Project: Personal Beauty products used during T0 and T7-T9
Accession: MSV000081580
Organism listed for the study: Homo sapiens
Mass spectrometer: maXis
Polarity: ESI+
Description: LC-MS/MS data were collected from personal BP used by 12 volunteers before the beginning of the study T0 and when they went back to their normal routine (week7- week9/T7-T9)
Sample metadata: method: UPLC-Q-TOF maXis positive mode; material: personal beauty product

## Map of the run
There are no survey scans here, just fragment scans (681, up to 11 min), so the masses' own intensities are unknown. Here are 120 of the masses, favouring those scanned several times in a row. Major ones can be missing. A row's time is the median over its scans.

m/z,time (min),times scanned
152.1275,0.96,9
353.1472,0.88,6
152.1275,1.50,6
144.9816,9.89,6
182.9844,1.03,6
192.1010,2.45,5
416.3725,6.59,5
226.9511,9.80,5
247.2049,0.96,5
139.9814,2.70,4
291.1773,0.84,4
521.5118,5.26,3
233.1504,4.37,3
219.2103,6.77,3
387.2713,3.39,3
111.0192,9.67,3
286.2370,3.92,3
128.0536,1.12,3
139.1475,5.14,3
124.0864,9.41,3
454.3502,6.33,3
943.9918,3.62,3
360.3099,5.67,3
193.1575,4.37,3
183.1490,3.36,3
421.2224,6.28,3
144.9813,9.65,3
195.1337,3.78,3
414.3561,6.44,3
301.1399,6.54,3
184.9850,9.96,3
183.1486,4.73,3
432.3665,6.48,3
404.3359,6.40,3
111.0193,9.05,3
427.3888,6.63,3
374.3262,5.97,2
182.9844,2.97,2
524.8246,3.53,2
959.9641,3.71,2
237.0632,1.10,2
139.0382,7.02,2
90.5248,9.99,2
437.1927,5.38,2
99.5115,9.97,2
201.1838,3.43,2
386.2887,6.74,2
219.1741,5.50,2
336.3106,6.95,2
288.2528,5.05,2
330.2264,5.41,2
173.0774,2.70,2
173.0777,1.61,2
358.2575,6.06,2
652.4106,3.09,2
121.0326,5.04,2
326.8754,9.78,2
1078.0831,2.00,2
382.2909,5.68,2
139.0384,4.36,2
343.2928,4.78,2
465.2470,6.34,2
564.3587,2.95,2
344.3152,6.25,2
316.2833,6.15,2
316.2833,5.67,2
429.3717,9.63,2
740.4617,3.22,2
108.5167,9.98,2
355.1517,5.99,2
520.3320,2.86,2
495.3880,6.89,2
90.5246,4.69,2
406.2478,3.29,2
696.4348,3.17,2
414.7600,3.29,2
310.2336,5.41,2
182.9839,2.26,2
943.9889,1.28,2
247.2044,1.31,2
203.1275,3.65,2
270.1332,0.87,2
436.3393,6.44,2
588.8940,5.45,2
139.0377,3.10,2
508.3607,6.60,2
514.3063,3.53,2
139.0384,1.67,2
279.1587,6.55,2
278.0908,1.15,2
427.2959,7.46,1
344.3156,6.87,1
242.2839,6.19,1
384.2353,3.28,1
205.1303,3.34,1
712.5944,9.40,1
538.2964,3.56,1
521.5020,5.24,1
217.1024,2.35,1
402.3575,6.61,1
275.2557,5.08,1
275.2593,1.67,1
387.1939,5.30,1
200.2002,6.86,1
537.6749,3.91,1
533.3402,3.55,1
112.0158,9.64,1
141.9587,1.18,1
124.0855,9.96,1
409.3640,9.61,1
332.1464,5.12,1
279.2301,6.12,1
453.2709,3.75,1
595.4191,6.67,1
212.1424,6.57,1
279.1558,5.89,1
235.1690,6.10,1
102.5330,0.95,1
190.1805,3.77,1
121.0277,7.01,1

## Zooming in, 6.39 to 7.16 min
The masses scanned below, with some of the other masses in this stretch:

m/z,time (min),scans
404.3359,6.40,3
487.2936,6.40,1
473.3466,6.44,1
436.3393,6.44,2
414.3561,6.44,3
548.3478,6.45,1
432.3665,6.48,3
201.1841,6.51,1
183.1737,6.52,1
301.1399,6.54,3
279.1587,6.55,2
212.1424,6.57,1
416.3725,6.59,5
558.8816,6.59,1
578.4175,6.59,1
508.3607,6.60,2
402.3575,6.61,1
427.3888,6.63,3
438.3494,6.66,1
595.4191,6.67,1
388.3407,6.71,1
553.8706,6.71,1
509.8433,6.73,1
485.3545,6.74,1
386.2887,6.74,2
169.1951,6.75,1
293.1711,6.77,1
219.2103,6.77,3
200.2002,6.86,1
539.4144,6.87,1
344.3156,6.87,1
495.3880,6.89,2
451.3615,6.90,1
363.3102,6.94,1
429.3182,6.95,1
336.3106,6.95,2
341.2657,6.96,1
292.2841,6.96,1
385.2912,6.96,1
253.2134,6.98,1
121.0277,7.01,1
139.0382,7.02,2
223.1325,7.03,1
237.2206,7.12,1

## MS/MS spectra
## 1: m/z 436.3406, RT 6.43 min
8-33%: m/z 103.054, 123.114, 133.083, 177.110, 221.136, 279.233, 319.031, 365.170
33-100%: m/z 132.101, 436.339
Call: Tentative composition C24H47NNaO4+. This ion alone may not settle the call.

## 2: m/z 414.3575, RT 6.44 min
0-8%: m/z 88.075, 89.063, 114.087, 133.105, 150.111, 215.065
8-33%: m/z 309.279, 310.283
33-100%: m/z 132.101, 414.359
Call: Tentative composition C24H48NO4+. This scan alone may not settle the call. Estimated probability 0.88.
Assigned peaks:
- 414.359 C24H48NO4+ (precursor)
- 309.279 C20H37O2+
- 150.111 C6H16NO3+
- 132.101 C6H14NO2+
- 88.075 C4H10NO+

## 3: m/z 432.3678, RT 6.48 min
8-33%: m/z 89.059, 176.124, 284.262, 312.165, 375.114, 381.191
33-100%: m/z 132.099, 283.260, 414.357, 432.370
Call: Tentative composition C24H50NO5+. This ion alone may not settle the call. Much of the strong signal is not assigned to this ion.

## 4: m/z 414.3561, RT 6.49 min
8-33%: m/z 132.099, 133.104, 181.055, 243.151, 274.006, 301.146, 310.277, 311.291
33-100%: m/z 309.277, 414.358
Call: Tentative composition C24H48NO4+. This scan alone may not settle the call.

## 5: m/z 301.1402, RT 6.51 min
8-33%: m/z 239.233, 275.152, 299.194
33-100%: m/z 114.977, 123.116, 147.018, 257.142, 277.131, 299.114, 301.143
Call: Tentative composition C16H22NaO4+. This ion alone may not settle the call. Much of the strong signal is not assigned to this ion.

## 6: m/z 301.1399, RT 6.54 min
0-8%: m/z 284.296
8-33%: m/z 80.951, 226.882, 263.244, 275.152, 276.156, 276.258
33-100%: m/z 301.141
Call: Composition C16H22NaO4+; not identified further. This ion alone may not settle the call.

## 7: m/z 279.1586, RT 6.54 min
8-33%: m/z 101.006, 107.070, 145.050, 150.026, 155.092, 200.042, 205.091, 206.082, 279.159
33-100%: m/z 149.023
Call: [M+H]+ of C16H22O4; a weak lead is Dibutyl phthalate, CCCCOC(=O)c1ccccc1C(=O)OCCCC or something close to it. Estimated probability 0.60. Class: Benzene and substituted derivatives.
Chance of each structure for C16H22O4 [M+H]+:
- 29% Dibutyl phthalate, CCCCOC(=O)c1ccccc1C(=O)OCCCC
- 9% Butyl isobutyl phthalate, CCCCOC(=O)c1ccccc1C(=O)OCC(C)C
- 62% other
Assigned peaks:
- 279.159 C16H23O4+ (precursor)
- 149.023 C8H5O3+
- 145.050 C6H9O4+
- 107.070 C4H11O3+

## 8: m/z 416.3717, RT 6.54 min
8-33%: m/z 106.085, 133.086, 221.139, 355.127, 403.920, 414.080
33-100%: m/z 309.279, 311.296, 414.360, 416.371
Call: Tentative composition C24H50NO4+. This scan alone may not settle the call.

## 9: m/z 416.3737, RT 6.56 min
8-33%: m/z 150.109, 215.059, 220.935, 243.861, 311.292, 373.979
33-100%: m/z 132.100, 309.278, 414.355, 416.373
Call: Tentative composition C24H50NO4+. This scan alone may not settle the call. Much of the strong signal is not assigned to this ion.

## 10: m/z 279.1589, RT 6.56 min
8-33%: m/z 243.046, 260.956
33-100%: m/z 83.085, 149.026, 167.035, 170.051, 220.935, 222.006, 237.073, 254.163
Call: Tentative composition C16H23O4+. Much of the strong signal is not assigned to this ion.

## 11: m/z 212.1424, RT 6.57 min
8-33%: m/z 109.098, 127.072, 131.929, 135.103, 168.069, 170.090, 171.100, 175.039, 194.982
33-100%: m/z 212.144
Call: Tentative composition C15H18N+. This scan alone may not settle the call. Much of the strong signal is not assigned to this ion.

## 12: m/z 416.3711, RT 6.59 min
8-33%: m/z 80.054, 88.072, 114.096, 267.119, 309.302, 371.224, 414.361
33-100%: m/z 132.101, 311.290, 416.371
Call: Tentative composition C24H50NO4+. This scan alone may not settle the call.

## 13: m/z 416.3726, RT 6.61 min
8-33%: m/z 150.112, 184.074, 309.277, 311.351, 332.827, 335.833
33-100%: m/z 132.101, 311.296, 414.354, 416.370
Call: Low-mass fragments fit 150.112 C6H16NO3+. Tentative formulas, best first: C24H50NO4+ 0.49. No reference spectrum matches.

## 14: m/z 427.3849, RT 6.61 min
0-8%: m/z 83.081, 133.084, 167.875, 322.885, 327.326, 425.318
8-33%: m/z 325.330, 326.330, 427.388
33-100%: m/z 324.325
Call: Likely formula C25H50N2O3 ([M+H]+, ion C25H51N2O3+). Estimated probability 0.78.
Chance of each structure for C25H50N2O3 [M+H]+:
- 48% carboxymethyl-dimethyl-[3-(octadecanoylamino)propyl]azanium, CCCCCCCCCCCCCCCCCC(=O)NCCC[N+](C)(C)CC(=O)[O-]
- 52% other
Assigned peaks:
- 427.388 C25H51N2O3+ (precursor)
- 324.325 C21H42NO+

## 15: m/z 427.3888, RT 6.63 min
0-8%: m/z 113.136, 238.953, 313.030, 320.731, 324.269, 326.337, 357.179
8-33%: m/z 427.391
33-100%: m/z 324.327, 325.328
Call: Likely formula C25H50N2O3 ([M+H]+, ion C25H51N2O3+). This scan alone may not settle the call. Estimated probability 0.76.
Chance of each structure for C25H50N2O3 [M+H]+:
- 43% carboxymethyl-dimethyl-[3-(octadecanoylamino)propyl]azanium, CCCCCCCCCCCCCCCCCC(=O)NCCC[N+](C)(C)CC(=O)[O-]
- 57% other
Assigned peaks:
- 427.391 C25H51N2O3+ (precursor)
- 324.327 C21H42NO+

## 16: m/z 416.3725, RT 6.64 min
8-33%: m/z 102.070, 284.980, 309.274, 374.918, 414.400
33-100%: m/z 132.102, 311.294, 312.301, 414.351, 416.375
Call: Tentative composition C24H50NO4+.

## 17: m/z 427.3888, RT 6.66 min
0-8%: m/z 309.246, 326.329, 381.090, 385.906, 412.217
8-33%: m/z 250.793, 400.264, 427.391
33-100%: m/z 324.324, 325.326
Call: Likely formula C25H50N2O3 ([M+H]+, ion C25H51N2O3+). This scan alone may not settle the call. Estimated probability 0.76.
Chance of each structure for C25H50N2O3 [M+H]+:
- 43% carboxymethyl-dimethyl-[3-(octadecanoylamino)propyl]azanium, CCCCCCCCCCCCCCCCCC(=O)NCCC[N+](C)(C)CC(=O)[O-]
- 57% other
Assigned peaks:
- 427.391 C25H51N2O3+ (precursor)
- 324.324 C21H42NO+

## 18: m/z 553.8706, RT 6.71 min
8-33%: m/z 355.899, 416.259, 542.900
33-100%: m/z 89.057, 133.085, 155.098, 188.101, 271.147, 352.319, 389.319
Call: Formula: undetermined. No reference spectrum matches.

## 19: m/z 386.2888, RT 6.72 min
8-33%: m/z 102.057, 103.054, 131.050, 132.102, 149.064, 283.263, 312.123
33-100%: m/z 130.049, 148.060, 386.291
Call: [M+H]+ of C21H39NO5; a weak lead is N-Palmitoyl glutamic acid, CCCCCCCCCCCCCCCC(=O)NC(CCC(=O)O)C(=O)O or something close to it. Estimated probability 0.58.
Chance of each structure for C21H39NO5 [M+H]+:
- 22% N-Palmitoyl glutamic acid, CCCCCCCCCCCCCCCC(=O)NC(CCC(=O)O)C(=O)O
- 78% other
Assigned peaks:
- 386.291 C21H40NO5+ (precursor)
- 283.263 C18H35O2+
- 148.060 C5H10NO4+
- 132.102 C6H14NO2+
- 130.049 C5H8NO3+
- 103.054 C8H7+

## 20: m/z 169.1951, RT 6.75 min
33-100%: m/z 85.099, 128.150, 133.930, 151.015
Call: Tentative composition C12H25+. Much of the strong signal is not assigned to this ion.

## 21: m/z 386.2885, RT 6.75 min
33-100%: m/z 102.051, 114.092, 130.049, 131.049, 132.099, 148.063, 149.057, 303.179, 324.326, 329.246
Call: Tentative composition C21H40NO5+.

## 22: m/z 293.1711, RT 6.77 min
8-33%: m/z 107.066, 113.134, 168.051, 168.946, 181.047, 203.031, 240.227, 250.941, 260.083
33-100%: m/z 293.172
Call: Tentative composition C15H26NaO4+. This ion alone may not settle the call.

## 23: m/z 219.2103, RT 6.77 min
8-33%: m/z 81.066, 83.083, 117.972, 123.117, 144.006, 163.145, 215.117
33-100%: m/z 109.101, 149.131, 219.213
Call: Composition C16H27+; not identified further.

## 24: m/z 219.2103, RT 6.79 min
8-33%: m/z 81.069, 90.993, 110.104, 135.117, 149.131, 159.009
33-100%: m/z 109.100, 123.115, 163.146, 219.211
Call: Composition C16H27+; not identified further.

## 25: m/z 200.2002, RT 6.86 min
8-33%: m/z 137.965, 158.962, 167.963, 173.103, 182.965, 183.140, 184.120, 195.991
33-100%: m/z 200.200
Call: Tentative composition C12H26NO+. This scan alone may not settle the call.

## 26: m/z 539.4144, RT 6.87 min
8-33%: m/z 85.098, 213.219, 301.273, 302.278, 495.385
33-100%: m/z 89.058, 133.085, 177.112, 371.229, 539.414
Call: [M+H]+ of C28H58O9; a weak lead is Octaethylene glycol monododecyl ether, CCCCCCCCCCCCOCCOCCOCCOCCOCCOCCOCCOCCO or something close to it. Estimated probability 0.51.
Chance of each structure for C28H58O9 [M+H]+:
- 44% Octaethylene glycol monododecyl ether, CCCCCCCCCCCCOCCOCCOCCOCCOCCOCCOCCOCCO
- 56% other
Assigned peaks:
- 539.414 C28H59O9+ (precursor)
- 495.385 C26H55O8+
- 371.229 C16H35O9+
- 301.273 C18H37O3+
- 213.219 C14H29O+
- 177.112 C8H17O4+
- 133.085 C6H13O3+

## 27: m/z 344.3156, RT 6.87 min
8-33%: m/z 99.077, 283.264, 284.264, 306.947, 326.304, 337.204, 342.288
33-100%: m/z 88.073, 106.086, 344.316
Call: Likely formula C20H41NO3 ([M+H]+, ion C20H42NO3+). Estimated probability 0.86. Class: Fatty Acyls. This scan alone may not settle the call.
Chance of each structure for C20H41NO3 [M+H]+:
- 37% N,N-bis(2-hydroxyethyl)hexadecanamide, CCCCCCCCCCCCCCCC(=O)N(CCO)CCO
- 63% other
Assigned peaks:
- 344.316 C20H42NO3+ (precursor)
- 326.304 C20H40NO2+
- 283.264 C18H35O2+
- 106.086 C4H12NO2+

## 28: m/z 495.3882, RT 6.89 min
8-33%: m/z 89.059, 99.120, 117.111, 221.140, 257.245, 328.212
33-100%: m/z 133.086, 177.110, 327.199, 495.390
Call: Tentative composition C26H55O8+.

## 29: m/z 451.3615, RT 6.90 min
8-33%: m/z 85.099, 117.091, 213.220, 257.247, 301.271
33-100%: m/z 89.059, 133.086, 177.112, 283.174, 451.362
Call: [M+H]+ of C24H50O7; a weak lead is Hexaethylene glycol monododecyl ether, CCCCCCCCCCCCOCCOCCOCCOCCOCCOCCO or something close to it. Estimated probability 0.52. Class: Organooxygen compounds.
Chance of each structure for C24H50O7 [M+H]+:
- 27% Hexaethylene glycol monododecyl ether, CCCCCCCCCCCCOCCOCCOCCOCCOCCOCCO
- 73% other
Assigned peaks:
- 451.362 C24H51O7+ (precursor)
- 301.271 C18H37O3+
- 283.174 C12H27O7+
- 257.247 C16H33O2+
- 213.220 C14H29O+
- 117.091 C6H13O2+

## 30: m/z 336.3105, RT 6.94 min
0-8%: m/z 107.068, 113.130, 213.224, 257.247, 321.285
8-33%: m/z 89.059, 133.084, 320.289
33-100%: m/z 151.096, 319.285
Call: Losses from the precursor: NH3 to 319.285. Low-mass fragments fit 89.059 C4H9O2+. Formula: undetermined. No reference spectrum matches.

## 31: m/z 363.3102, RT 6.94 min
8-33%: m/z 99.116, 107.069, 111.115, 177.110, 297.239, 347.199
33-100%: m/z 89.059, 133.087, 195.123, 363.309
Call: Tentative composition C20H43O5+.

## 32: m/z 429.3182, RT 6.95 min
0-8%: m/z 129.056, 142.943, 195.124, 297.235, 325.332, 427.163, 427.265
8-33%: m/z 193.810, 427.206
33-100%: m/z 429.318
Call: Composition C22H46NaO6+; not identified further. This ion alone may not settle the call.

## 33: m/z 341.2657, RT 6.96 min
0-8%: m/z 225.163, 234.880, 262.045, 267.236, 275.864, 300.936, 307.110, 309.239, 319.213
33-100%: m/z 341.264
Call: Tentative composition C18H38NaO4+. This ion alone may not settle the call.

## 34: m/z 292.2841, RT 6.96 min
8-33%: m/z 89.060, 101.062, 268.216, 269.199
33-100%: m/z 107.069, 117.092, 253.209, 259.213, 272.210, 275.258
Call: Tentative composition C16H38NO3+. This ion alone may not settle the call. Much of the strong signal is not assigned to this ion.

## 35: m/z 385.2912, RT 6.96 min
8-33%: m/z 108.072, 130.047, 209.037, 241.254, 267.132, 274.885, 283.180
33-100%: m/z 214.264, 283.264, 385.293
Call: Tentative composition C20H42NaO5+. This ion alone may not settle the call.

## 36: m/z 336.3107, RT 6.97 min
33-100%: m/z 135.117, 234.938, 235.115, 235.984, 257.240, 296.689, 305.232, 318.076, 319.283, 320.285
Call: Composition C18H42NO4+; not identified further. This scan alone may not settle the call. Much of the strong signal is not assigned to this ion.

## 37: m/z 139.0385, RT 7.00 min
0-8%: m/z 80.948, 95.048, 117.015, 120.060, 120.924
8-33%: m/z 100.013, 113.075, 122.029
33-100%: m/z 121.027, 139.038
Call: Likely formula C7H6O3 ([M+H]+, ion C7H7O3+). This scan alone may not settle the call. Estimated probability 0.89.
Chance of each structure for C7H6O3 [M+H]+:
- 41% Salicylic acid, O=C(O)c1ccccc1O
- 59% other
Assigned peaks:
- 139.038 C7H7O3+ (precursor)
- 121.027 C7H5O2+
- 95.048 C6H7O+

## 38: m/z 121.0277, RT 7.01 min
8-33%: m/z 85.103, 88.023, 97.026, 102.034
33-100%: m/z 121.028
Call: Tentative composition C7H5O2+. May be an in-source fragment.

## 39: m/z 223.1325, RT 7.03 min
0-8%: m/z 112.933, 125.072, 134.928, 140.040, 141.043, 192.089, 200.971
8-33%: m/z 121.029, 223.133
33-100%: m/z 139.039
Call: Likely formula C13H18O3 ([M+H]+, ion C13H19O3+). This scan alone may not settle the call. Estimated probability 0.82.
Chance of each structure for C13H18O3 [M+H]+:
- 37% Hexyl salicylate, CCCCCCOC(=O)c1ccccc1O
- 15% Hexylparaben, CCCCCCOC(=O)c1ccc(O)cc1
- 3% ethyl 4-butoxybenzoate, CCCCOc1ccc(C(=O)OCC)cc1
- 45% other
Assigned peaks:
- 223.133 C13H19O3+ (precursor)
- 139.039 C7H7O3+
- 121.029 C7H5O2+

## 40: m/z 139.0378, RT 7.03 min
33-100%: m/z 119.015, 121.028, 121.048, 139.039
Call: Likely formula C7H6O3 ([M+H]+, ion C7H7O3+). This scan alone may not settle the call. Estimated probability 0.74.
Chance of each structure for C7H6O3 [M+H]+:
- 19% Salicylic acid, O=C(O)c1ccccc1O
- 81% other
Assigned peaks:
- 139.039 C7H7O3+ (precursor)
- 121.028 C7H5O2+

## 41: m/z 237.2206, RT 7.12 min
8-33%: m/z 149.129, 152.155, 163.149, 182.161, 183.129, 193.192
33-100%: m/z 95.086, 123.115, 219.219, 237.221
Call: Tentative composition C16H29O+. Much of the strong signal is not assigned to this ion.

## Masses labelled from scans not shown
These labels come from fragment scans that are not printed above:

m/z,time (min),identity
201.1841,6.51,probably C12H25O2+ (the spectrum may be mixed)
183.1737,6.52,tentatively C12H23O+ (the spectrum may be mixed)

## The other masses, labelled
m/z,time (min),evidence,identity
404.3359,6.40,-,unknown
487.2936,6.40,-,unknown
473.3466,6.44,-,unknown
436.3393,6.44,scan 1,tentatively C24H47NNaO4+
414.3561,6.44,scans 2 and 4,tentatively C24H48NO4+
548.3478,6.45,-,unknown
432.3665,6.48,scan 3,tentatively C24H50NO5+ (the spectrum may be mixed)
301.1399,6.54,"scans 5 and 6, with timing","probably [M+Na]+ of the molecule that gives 279.1587 (tentatively Dibutyl phthalate or an isomer), usually a lab contaminant"
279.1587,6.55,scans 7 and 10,"tentatively Dibutyl phthalate or an isomer, C16H22O4 [M+H]+, usually a lab contaminant"
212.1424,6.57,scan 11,tentatively C15H18N+ (the spectrum may be mixed)
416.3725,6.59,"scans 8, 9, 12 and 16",tentatively C24H50NO4+
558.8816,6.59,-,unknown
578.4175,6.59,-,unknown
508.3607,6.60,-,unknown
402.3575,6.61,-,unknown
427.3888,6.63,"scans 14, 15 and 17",probably C25H50N2O3 [M+H]+
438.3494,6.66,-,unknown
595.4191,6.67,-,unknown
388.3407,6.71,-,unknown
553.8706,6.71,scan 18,unknown
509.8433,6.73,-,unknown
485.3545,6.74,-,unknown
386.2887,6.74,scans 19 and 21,"tentatively N-Palmitoyl glutamic acid or an isomer, C21H39NO5 [M+H]+"
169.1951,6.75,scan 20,tentatively C12H25+ (the spectrum may be mixed)
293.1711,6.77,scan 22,tentatively C15H26NaO4+
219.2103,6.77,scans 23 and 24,probably C16H27+
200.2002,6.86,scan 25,tentatively C12H26NO+
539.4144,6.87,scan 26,"tentatively Octaethylene glycol monododecyl ether or an isomer, C28H58O9 [M+H]+, usually a lab contaminant"
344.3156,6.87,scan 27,probably C20H41NO3 [M+H]+
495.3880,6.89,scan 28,tentatively C26H55O8+
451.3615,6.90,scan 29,"tentatively Hexaethylene glycol monododecyl ether or an isomer, C24H50O7 [M+H]+, usually a lab contaminant"
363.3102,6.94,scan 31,tentatively C20H43O5+
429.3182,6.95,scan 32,probably C22H46NaO6+
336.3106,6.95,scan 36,probably C18H42NO4+ (the spectrum may be mixed)
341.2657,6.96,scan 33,tentatively C18H38NaO4+
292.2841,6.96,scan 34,tentatively C16H38NO3+ (the spectrum may be mixed)
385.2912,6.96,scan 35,tentatively C20H42NaO5+
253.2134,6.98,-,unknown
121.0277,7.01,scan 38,tentatively C7H5O2+
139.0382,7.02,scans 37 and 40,probably C7H6O3 [M+H]+
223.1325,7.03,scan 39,probably C13H18O3 [M+H]+
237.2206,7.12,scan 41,tentatively C16H29O+ (the spectrum may be mixed)

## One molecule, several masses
- At 6.55 min, 2 masses probably come from one molecule, tentatively Dibutyl phthalate or an isomer (C16H22O4), usually a lab contaminant: 279.1587 [M+H]+ and 301.1399 [M+Na]+.